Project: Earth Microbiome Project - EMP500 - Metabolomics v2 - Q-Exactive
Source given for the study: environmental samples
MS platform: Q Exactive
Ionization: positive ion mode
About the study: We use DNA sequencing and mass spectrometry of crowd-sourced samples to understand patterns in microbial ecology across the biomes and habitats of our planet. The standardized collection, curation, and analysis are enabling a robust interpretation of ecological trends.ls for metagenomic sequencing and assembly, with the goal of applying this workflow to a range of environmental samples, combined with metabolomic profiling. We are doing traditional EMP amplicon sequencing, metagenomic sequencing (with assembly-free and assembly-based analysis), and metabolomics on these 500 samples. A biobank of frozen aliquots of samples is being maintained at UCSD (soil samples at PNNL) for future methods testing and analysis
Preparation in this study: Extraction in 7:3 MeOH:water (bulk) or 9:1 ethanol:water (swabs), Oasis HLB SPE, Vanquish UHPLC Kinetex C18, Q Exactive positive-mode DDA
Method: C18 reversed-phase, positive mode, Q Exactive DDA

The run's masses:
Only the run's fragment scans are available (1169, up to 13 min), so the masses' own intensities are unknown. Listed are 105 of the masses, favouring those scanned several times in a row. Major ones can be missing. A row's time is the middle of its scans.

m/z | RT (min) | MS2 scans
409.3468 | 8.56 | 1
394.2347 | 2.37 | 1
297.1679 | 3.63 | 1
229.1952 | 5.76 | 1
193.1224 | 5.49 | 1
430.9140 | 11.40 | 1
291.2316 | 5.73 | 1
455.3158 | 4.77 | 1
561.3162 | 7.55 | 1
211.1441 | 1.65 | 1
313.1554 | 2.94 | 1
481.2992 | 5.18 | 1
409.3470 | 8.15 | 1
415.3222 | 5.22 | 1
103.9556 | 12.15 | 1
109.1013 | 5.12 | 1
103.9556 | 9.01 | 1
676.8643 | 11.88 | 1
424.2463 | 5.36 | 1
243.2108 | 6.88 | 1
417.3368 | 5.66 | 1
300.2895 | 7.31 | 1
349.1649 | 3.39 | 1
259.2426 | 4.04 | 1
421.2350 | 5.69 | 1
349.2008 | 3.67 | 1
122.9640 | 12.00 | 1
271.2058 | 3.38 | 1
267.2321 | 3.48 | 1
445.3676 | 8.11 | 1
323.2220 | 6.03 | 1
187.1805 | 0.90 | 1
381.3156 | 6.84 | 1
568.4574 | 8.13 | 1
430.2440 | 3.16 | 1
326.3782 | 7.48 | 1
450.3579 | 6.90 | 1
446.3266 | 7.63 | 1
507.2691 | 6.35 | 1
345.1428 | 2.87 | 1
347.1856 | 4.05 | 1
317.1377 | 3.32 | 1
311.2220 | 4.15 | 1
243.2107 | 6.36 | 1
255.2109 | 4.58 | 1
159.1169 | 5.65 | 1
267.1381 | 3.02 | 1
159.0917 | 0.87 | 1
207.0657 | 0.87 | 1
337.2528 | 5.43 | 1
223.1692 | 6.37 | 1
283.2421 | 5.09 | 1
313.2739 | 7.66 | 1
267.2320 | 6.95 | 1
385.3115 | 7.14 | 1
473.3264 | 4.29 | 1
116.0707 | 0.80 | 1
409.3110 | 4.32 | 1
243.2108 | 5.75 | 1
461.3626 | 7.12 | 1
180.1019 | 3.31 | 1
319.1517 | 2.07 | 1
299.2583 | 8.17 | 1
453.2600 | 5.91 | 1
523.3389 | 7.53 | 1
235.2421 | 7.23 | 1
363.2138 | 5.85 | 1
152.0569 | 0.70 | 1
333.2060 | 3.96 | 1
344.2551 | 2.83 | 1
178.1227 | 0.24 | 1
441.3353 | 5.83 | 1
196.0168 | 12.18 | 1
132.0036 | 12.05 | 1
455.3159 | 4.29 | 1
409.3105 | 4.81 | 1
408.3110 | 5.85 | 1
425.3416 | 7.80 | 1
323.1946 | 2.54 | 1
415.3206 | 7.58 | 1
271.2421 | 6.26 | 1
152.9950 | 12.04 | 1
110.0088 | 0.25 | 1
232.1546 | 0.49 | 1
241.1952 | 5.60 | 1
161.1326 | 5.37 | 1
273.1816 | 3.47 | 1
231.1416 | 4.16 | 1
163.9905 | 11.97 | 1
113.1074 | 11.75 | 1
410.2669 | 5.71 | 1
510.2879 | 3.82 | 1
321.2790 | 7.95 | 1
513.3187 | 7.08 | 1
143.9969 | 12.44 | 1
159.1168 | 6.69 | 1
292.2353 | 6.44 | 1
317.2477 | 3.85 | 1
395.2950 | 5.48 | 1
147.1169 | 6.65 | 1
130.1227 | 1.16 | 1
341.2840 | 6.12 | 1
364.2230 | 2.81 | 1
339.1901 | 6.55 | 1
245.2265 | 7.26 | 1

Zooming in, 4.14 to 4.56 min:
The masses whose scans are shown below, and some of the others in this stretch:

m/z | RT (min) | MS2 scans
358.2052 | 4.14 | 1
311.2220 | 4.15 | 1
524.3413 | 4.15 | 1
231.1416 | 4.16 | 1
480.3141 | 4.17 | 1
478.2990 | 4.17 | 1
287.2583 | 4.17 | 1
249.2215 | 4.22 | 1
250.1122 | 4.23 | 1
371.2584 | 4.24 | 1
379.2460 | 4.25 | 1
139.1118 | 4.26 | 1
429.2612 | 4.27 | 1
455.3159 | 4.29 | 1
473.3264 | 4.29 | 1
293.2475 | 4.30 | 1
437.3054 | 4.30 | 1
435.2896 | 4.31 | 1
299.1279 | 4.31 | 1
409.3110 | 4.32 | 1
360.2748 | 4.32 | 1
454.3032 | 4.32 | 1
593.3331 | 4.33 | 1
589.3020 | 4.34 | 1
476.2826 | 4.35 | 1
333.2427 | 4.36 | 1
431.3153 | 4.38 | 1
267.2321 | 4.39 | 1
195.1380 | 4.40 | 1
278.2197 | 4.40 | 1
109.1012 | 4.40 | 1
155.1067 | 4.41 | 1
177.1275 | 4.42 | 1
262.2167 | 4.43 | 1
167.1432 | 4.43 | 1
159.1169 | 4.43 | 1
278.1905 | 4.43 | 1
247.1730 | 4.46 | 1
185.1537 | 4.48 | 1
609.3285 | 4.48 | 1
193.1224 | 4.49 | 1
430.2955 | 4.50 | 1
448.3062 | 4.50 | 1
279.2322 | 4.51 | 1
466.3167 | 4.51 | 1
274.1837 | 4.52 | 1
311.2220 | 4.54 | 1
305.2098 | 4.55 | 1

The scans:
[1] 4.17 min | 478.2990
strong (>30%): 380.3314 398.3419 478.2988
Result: Tentative composition C27H44NO4S+. (p = 0.74).
Peak assignments:
  380.3314 = C27H42N+
  398.3419 = C27H44NO+
  478.2988 = precursor

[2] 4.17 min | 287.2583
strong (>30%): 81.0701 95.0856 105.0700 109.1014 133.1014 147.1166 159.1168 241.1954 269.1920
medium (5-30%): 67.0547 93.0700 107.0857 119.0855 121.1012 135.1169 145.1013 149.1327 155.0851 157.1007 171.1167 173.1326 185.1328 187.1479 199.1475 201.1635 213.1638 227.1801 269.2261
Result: The ion is C17H35O3+. This ion alone may not settle the call. (p = 0.98).
Peak assignments:
  67.0547 = C5H7+
  81.0701 = C6H9+
  93.0700 = C7H9+
  95.0856 = C7H11+
  105.0700 = C8H9+
  107.0857 = C8H11+
  109.1014 = C8H13+
  119.0855 = C9H11+
  147.1166 = C11H15+
  149.1327 = C11H17+

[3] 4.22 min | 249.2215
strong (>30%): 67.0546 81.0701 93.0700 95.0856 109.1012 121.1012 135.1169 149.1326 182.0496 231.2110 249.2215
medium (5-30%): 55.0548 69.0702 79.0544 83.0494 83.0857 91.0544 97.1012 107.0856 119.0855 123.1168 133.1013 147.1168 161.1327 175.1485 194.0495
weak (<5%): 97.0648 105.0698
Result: The ion is C17H29O+. (p = 1.00).
Peak assignments:
  55.0548 = C4H7+
  67.0546 = C5H7+
  69.0702 = C5H9+
  79.0544 = C6H7+
  81.0701 = C6H9+
  83.0494 = C5H7O+
  83.0857 = C6H11+
  91.0544 = C7H7+
  93.0700 = C7H9+
  95.0856 = C7H11+
  97.0648 = C6H9O+
  97.1012 = C7H13+
  105.0698 = C8H9+
  107.0856 = C8H11+
  109.1012 = C8H13+
  119.0855 = C9H11+
  123.1168 = C9H15+
  147.1168 = C11H15+
  149.1326 = C11H17+
  161.1327 = C12H17+
  175.1485 = C13H19+
  231.2110 = C17H27+
  249.2215 = precursor

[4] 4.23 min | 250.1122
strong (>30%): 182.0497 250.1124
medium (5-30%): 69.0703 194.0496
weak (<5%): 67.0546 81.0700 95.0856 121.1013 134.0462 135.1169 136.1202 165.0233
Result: Tentatively N-(3-methylbut-2-enyl)-2-methylsulfanyl-7H-purin-6-amine, CSc1nc(NCC=C(C)C)c2[nH]cnc2n1 (C11H15N5S, [M+H]+). (p = 0.51).
Possible structures for C11H15N5S [M+H]+ (probability):
  N-(3-methylbut-2-enyl)-2-methylsulfanyl-7H-purin-6-amine, CSc1nc(NCC=C(C)C)c2[nH]cnc2n1 0.51
  other 0.49
Peak assignments:
  69.0703 = C5H9+
  134.0462 = C5H4N5+
  182.0497 = C6H8N5S+
  194.0496 = C7H8N5S+
  250.1124 = precursor

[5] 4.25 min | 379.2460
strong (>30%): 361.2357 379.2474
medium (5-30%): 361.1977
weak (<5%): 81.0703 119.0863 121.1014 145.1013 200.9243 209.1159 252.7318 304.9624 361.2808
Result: Ion C20H36NaO5+, likely [M+Na]+ of C20H36O5; structure open. (p = 0.91).
Peak assignments:
  81.0703 = C6H9+
  119.0863 = C9H11+
  145.1013 = C11H13+
  209.1159 = C10H18NaO3+
  361.2357 = C20H34NaO4+
  379.2474 = precursor

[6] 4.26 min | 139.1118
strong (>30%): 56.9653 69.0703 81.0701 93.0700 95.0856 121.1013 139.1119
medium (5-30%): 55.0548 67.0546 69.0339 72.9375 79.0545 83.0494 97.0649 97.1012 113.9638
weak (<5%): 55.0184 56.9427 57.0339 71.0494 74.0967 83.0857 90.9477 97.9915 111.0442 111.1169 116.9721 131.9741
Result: The ion is C9H15O+. (p = 1.00).
Possible structures (probability):
  Trans,cis-2,6-Nonadienal, CCC=CCCC=CC=O as [M+H]+ 0.10
  4-Hydroxynonenal, CCCCCC(O)C=CC=O as [M+H-H2O]+ 0.05
  2-prop-2-enylcyclohexan-1-one, C=CCC1CCCCC1=O as [M+H]+ 0.03
  other 0.82
Peak assignments:
  55.0184 = C3H3O+
  55.0548 = C4H7+
  57.0339 = C3H5O+
  67.0546 = C5H7+
  69.0339 = C4H5O+
  69.0703 = C5H9+
  71.0494 = C4H7O+
  79.0545 = C6H7+
  81.0701 = C6H9+
  83.0494 = C5H7O+
  93.0700 = C7H9+
  95.0856 = C7H11+
  97.0649 = C6H9O+
  97.1012 = C7H13+
  111.1169 = C8H15+
  139.1119 = precursor

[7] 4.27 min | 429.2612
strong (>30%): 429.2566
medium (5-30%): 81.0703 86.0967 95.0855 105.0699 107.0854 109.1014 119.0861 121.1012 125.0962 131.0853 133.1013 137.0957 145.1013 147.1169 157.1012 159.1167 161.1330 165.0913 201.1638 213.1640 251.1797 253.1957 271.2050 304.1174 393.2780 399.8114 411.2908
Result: Fragments with one fitting formula: 165.0913 C10H13O2+, 161.1330 C12H17+, 159.1167 C12H15+, 157.1012 C12H13+, 147.1169 C11H15+, 145.1013 C11H13+, 137.0957 C9H13O+, 131.0853 C10H11+, 125.0962 C8H13O+, 119.0861 C9H11+, 109.1014 C8H13+, 107.0854 C8H11+, 105.0699 C8H9+, 95.0855 C7H11+, 86.0967 C5H12N+, 81.0703 C6H9+. Often a marker: 86.0967 (leucine or isoleucine immonium); isomers are possible.

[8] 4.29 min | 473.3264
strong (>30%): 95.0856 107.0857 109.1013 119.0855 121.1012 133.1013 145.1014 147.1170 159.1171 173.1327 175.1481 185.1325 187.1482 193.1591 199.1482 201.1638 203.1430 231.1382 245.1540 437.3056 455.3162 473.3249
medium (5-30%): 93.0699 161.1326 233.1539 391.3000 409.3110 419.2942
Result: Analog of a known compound (C=C(C)C1CCC2(C(=O)O)CCC3(C)C(CCC4C5(C)CCC(=O)C(C)(C)C5C(O)CC43C)C12); mass difference +1.9793, +O -CH2. Likely C29H44O5, observed as [M+H]+. Treat the relationship as a lead only.
Peak assignments:
  93.0699 = C7H9+
  95.0856 = C7H11+
  107.0857 = C8H11+
  109.1013 = C8H13+
  119.0855 = C9H11+
  145.1014 = C11H13+
  147.1170 = C11H15+
  159.1171 = C12H15+
  161.1326 = C12H17+
  173.1327 = C13H17+
  175.1481 = C13H19+
  185.1325 = C14H17+
  187.1482 = C14H19+
  193.1591 = C13H21O+
  199.1482 = C15H19+
  201.1638 = C15H21+
  203.1430 = C14H19O+
  233.1539 = C15H21O2+
  391.3000 = C28H39O+
  409.3110 = C28H41O2+
  437.3056 = C29H41O3+
  455.3162 = C29H43O4+
  473.3249 = precursor

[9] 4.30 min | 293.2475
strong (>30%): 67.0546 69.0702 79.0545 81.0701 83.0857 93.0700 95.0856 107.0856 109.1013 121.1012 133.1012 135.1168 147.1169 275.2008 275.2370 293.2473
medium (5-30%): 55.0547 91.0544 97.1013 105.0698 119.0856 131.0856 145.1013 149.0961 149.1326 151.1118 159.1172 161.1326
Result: A weak lead: FA 18:3 methyl ester, C19H32O2, [M+H]+. (p = 0.56).
Peak assignments:
  55.0547 = C4H7+
  67.0546 = C5H7+
  69.0702 = C5H9+
  79.0545 = C6H7+
  81.0701 = C6H9+
  83.0857 = C6H11+
  91.0544 = C7H7+
  93.0700 = C7H9+
  95.0856 = C7H11+
  97.1013 = C7H13+
  105.0698 = C8H9+
  107.0856 = C8H11+
  109.1013 = C8H13+
  119.0856 = C9H11+
  131.0856 = C10H11+
  145.1013 = C11H13+
  147.1169 = C11H15+
  149.0961 = C10H13O+
  149.1326 = C11H17+
  151.1118 = C10H15O+
  159.1172 = C12H15+
  161.1326 = C12H17+
  275.2370 = C19H31O+
  293.2473 = precursor

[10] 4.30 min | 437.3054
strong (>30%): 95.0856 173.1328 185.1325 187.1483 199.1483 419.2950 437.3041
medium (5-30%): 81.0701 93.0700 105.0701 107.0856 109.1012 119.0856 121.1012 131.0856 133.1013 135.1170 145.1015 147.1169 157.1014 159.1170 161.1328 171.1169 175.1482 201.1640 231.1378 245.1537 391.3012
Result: Appears at about the same time as scan 8, and the two masses fit one molecule, C29H44O5, as [M+H]+ there and [M+H-2H2O]+ here. That would make the ion C29H41O3+.
Peak assignments:
  81.0701 = C6H9+
  93.0700 = C7H9+
  95.0856 = C7H11+
  105.0701 = C8H9+
  107.0856 = C8H11+
  109.1012 = C8H13+
  119.0856 = C9H11+
  131.0856 = C10H11+
  145.1015 = C11H13+
  147.1169 = C11H15+
  157.1014 = C12H13+
  159.1170 = C12H15+
  161.1328 = C12H17+
  171.1169 = C13H15+
  173.1328 = C13H17+
  175.1482 = C13H19+
  185.1325 = C14H17+
  187.1483 = C14H19+
  199.1483 = C15H19+
  201.1640 = C15H21+
  231.1378 = C15H19O2+
  245.1537 = C16H21O2+
  419.2950 = C29H39O2+
  437.3041 = precursor

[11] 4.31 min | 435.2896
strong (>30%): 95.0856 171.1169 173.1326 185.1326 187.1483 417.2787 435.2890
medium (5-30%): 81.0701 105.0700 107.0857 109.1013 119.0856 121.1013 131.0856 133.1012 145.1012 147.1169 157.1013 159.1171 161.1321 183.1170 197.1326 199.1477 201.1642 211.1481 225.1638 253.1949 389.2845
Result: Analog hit: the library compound | CC(C)=CC1CC(C2CCC3(C)C4=CCC5C(C)(C)C(O)CCC5(C)C4CC(C=O)=C23)C(O)O1 | [M+H-2H2O]+ | delta +1.9793 | +O -CH2. That gives C29H39O3+. The scaffold is a hypothesis.
Peak assignments:
  81.0701 = C6H9+
  95.0856 = C7H11+
  105.0700 = C8H9+
  107.0857 = C8H11+
  109.1013 = C8H13+
  119.0856 = C9H11+
  131.0856 = C10H11+
  145.1012 = C11H13+
  147.1169 = C11H15+
  157.1013 = C12H13+
  159.1171 = C12H15+
  161.1321 = C12H17+
  171.1169 = C13H15+
  173.1326 = C13H17+
  183.1170 = C14H15+
  185.1326 = C14H17+
  187.1483 = C14H19+
  197.1326 = C15H17+
  201.1642 = C15H21+
  211.1481 = C16H19+
  225.1638 = C17H21+
  389.2845 = C28H37O+
  417.2787 = C29H37O2+
  435.2890 = precursor

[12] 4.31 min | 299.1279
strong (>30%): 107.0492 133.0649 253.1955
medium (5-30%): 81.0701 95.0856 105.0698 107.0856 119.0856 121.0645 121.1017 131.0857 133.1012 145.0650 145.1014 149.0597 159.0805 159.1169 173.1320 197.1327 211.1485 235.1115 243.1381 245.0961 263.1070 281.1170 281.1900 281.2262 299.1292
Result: Likely Enterolactone, O=C1OCC(Cc2cccc(O)c2)C1Cc1cccc(O)c1 (C18H18O4, [M+H]+). (p = 0.74).
Possible structures for C18H18O4 [M+H]+ (probability):
  Enterolactone, O=C1OCC(Cc2cccc(O)c2)C1Cc1cccc(O)c1 0.74
  4,5-bis[(3-hydroxyphenyl)methyl]oxolan-3-one, O=C1COC(Cc2cccc(O)c2)C1Cc1cccc(O)c1 0.04
  other 0.22
Peak assignments:
  81.0701 = C6H9+
  95.0856 = C7H11+
  105.0698 = C8H9+
  107.0492 = C7H7O+ from *Cc1cccc(O)c1
  107.0856 = C8H11+
  119.0856 = C9H11+
  121.0645 = C8H9O+
  131.0857 = C10H11+
  133.0649 = C9H9O+
  145.0650 = C10H9O+
  145.1014 = C11H13+
  149.0597 = C9H9O2+
  159.0805 = C11H11O+
  159.1169 = C12H15+
  197.1327 = C15H17+
  211.1485 = C16H19+
  235.1115 = C17H15O+
  243.1381 = C16H19O2+
  245.0961 = C18H13O+
  263.1070 = C18H15O2+
  281.1170 = C18H17O3+
  299.1292 = precursor

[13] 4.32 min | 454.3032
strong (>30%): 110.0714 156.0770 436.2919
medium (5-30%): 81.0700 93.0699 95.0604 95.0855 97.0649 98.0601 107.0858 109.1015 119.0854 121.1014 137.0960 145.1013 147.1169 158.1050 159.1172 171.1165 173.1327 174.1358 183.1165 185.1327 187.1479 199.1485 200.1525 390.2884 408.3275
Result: Mass differences fit H2O to 436.2919. Tentative formulas, best first: C22H40N5O5+ 0.76. Top candidate: [M+H]+ of C22H39N5O5. Under C22H40N5O5+: assigned ions: 436.2919 C22H38N5O4+, 199.1485 C15H19+, 187.1479 C14H19+, 185.1327 C14H17+, 183.1165 C14H15+, 174.1358 C6H16N5O+, 173.1327 C13H17+, 171.1165 C13H15+, 159.1172 C12H15+, 156.0770 C6H10N3O2+, 147.1169 C11H15+, 145.1013 C11H13+, 137.0960 C9H13O+, 119.0854 C9H11+, 110.0714 C5H8N3+, 109.1015 C8H13+, 107.0858 C8H11+, 98.0601 C5H8NO+, 97.0649 C6H9O+, 95.0855 C7H11+, 95.0604 C5H7N2+, 93.0699 C7H9+, 81.0700 C6H9+.

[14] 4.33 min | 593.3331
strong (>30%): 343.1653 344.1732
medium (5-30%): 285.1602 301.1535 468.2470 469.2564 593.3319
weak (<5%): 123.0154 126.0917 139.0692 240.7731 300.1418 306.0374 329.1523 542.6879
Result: Ion C33H45N4O6+, likely [M+H]+ of C33H44N4O6; structure open. (p = 0.72).
Possible structures for C33H44N4O6 [M+H]+ (probability):
  CCC1=C(C)C(Cc2[nH]c(C=C3N=C(CC4NC(=O)C(C)C4CC)C(C)=C3CCC(=O)O)c(CCC(=O)O)c2C)NC1=O (in silico) 0.16
  other 0.84
Peak assignments:
  126.0917 = C7H12NO+
  285.1602 = C17H21N2O2+
  343.1653 = C19H23N2O4+
  344.1732 = C19H24N2O4+•
  593.3319 = precursor

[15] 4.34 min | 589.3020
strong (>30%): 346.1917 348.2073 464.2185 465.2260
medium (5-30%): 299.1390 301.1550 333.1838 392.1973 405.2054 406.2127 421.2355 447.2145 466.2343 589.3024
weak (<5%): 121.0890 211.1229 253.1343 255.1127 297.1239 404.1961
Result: Ion C33H41N4O6+, likely [M+H]+ of C33H40N4O6; structure open. (p = 0.85).
Possible structures for C33H40N4O6 [M+H]+ (probability):
  CC=C1C(=CC2=NC(=Cc3[nH]c(CC4NC(=O)C(CC)=C4C)c(C)c3CCC(=O)O)C(CCC(=O)O)=C2C)NC(=O)C1C (in silico) 0.10
  other 0.90
Peak assignments:
  297.1239 = C17H17N2O3+
  299.1390 = C17H19N2O3+
  301.1550 = C17H21N2O3+
  333.1838 = C21H23N3O+•
  346.1917 = C22H24N3O+
  348.2073 = C22H26N3O+
  392.1973 = C23H26N3O3+
  405.2054 = C26H29O4+
  406.2127 = C24H28N3O3+
  421.2355 = C25H31N3O3+•
  464.2185 = C26H30N3O5+
  466.2343 = C26H32N3O5+
  589.3024 = precursor

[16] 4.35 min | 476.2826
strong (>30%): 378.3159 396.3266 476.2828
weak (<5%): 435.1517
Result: Tentative composition C27H42NO4S+. A better scan would help confirm this. (p = 0.89).
Peak assignments:
  378.3159 = C27H40N+
  396.3266 = C27H42NO+
  476.2828 = precursor

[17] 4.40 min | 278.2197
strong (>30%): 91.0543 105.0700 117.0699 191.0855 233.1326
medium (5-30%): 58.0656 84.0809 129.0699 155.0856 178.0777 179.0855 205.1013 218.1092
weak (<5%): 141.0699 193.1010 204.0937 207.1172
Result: Fragments with one fitting formula: 84.0809 C5H10N+, 58.0656 C3H8N+. Often a marker: 84.0809 (lysine or pipecolate immonium); isomers are possible.

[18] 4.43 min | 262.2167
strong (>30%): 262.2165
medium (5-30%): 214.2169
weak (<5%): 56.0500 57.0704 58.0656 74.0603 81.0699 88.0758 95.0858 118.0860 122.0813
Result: The ion is C17H28NO+.

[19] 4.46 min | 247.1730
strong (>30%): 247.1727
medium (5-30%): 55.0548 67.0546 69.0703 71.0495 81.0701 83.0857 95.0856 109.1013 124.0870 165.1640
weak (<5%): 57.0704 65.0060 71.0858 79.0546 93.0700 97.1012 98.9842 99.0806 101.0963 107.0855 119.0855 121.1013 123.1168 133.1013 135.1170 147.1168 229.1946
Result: Tentative formulas, best first: C13H27O2S+ 0.87. Top candidate: [M+H]+ of C13H26O2S. Under C13H27O2S+: peaks explained: 165.1640 C12H21+, 147.1168 C11H15+, 123.1168 C9H15+, 119.0855 C9H11+, 109.1013 C8H13+, 107.0855 C8H11+, 101.0963 C6H13O+, 99.0806 C6H11O+, 97.1012 C7H13+, 95.0856 C7H11+, 93.0700 C7H9+, 83.0857 C6H11+, 81.0701 C6H9+, 79.0546 C6H7+, 71.0858 C5H11+, 71.0495 C4H7O+, 69.0703 C5H9+, 67.0546 C5H7+, 65.0060 CH5OS+, 57.0704 C4H9+, 55.0548 C4H7+.

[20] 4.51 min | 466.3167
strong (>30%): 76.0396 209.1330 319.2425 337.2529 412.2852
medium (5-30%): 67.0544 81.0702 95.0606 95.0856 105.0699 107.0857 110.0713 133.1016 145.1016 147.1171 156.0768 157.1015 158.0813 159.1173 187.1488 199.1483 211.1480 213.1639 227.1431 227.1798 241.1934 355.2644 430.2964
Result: Level 2: glycocholic acid | C26H43NO6 | [M+H]+ | CC(CCC(=O)NCC(=O)O)C1CCC2C3C(O)CC4CC(O)CCC4(C)C3CC(O)C12C.
Peak assignments:
  76.0396 = C2H6NO2+
  81.0702 = C6H9+
  95.0856 = C7H11+
  105.0699 = C8H9+
  107.0857 = C8H11+
  145.1016 = C11H13+
  147.1171 = C11H15+
  157.1015 = C12H13+
  158.0813 = C7H12NO3+ from *C(C)CCC(=O)NCC(=O)O
  159.1173 = C12H15+
  199.1483 = C15H19+
  209.1330 = C16H17+
  211.1480 = C16H19+
  213.1639 = C16H21+
  227.1431 = C16H19O+
  227.1798 = C17H23+
  319.2425 = C24H31+
  337.2529 = C24H33O+
  355.2644 = C24H35O2+
  412.2852 = C26H38NO3+
  430.2964 = C26H40NO4+

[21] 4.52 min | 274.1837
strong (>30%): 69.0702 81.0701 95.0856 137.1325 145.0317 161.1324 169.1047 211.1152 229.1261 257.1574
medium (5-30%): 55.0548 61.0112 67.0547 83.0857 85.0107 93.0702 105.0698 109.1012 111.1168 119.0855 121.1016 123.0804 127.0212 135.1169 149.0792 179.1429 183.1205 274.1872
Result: The ion is C14H28NO2S+. (p = 0.93).
Peak assignments:
  55.0548 = C4H7+
  61.0112 = C2H5S+
  67.0547 = C5H7+
  69.0702 = C5H9+
  81.0701 = C6H9+
  83.0857 = C6H11+
  85.0107 = C4H5S+
  93.0702 = C7H9+
  95.0856 = C7H11+
  105.0698 = C8H9+
  109.1012 = C8H13+
  111.1168 = C8H15+
  119.0855 = C9H11+
  123.0804 = C8H11O+
  127.0212 = C6H7OS+
  137.1325 = C10H17+
  145.0317 = C6H9O2S+
  161.1324 = C12H17+
  169.1047 = C10H17S+
  179.1429 = C12H19O+
  183.1205 = C11H19S+
  211.1152 = C12H19OS+
  229.1261 = C12H21O2S+
  257.1574 = C14H25O2S+

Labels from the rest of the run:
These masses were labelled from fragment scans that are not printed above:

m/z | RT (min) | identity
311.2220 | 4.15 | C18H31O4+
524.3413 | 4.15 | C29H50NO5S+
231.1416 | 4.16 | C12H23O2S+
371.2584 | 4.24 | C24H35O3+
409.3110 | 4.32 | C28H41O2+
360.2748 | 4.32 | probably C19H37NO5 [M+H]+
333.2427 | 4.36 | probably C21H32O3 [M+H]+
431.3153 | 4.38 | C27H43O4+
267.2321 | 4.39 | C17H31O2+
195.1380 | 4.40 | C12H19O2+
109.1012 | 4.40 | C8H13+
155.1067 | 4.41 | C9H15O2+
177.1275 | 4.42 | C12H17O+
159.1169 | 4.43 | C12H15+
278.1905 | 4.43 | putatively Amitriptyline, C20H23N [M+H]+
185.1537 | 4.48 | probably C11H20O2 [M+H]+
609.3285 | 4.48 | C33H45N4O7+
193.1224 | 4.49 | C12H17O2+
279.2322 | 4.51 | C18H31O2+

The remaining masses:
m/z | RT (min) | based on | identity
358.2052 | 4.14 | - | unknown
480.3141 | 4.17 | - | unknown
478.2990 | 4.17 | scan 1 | tentatively C27H44NO4S+
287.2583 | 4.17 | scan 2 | probably C17H35O3+
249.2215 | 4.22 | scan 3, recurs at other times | C17H29O+ (perhaps background, or a peak's tail)
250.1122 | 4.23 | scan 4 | tentatively N-(3-methylbut-2-enyl)-2-methylsulfanyl-7H-purin-6-amine, C11H15N5S [M+H]+
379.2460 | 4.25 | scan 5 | probably C20H36O5 [M+Na]+
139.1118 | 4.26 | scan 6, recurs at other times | C9H15O+ (perhaps background, or a peak's tail)
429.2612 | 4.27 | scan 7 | unknown
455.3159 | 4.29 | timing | probably [M+H-H2O]+ of the molecule that gives 473.3264 (C29H44O5)
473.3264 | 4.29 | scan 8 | probably C29H44O5 [M+H]+
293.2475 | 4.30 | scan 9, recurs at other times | tentatively FA 18:3 methyl ester, C19H32O2 [M+H]+ (perhaps background, or a peak's tail)
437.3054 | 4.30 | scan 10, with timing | probably [M+H-2H2O]+ of the molecule that gives 473.3264 (C29H44O5)
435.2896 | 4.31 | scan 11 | C29H39O3+
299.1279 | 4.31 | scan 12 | likely Enterolactone, C18H18O4 [M+H]+
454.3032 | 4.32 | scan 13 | unknown
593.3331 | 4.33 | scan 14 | probably C33H44N4O6 [M+H]+
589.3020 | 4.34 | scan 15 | probably C33H40N4O6 [M+H]+
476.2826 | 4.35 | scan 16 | tentatively C27H42NO4S+
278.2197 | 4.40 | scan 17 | unknown
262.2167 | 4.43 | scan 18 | probably C17H28NO+
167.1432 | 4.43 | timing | probably [M+H-H2O]+ of the molecule that gives 185.1537 (C11H20O2)
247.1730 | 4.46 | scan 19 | unknown
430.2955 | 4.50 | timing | probably [M+H-2H2O]+ of the molecule that gives 466.3167 (putatively glycocholic acid)
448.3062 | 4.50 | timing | probably [M+H-H2O]+ of the molecule that gives 466.3167 (putatively glycocholic acid)
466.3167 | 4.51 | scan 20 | putatively glycocholic acid, C26H43NO6 [M+H]+
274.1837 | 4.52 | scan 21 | C14H28NO2S+
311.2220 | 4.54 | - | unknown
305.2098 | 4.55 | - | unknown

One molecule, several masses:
- At 4.29 min, 3 masses probably come from one molecule, C29H44O5: 473.3264 [M+H]+, 455.3159 [M+H-H2O]+ and 437.3054 [M+H-2H2O]+.
- At 4.48 min, 2 masses probably come from one molecule, C11H20O2: 185.1537 [M+H]+ and 167.1432 [M+H-H2O]+.
- At 4.51 min, 3 masses probably come from one molecule, putatively glycocholic acid (C26H43NO6): 466.3167 [M+H]+, 448.3062 [M+H-H2O]+ and 430.2955 [M+H-2H2O]+.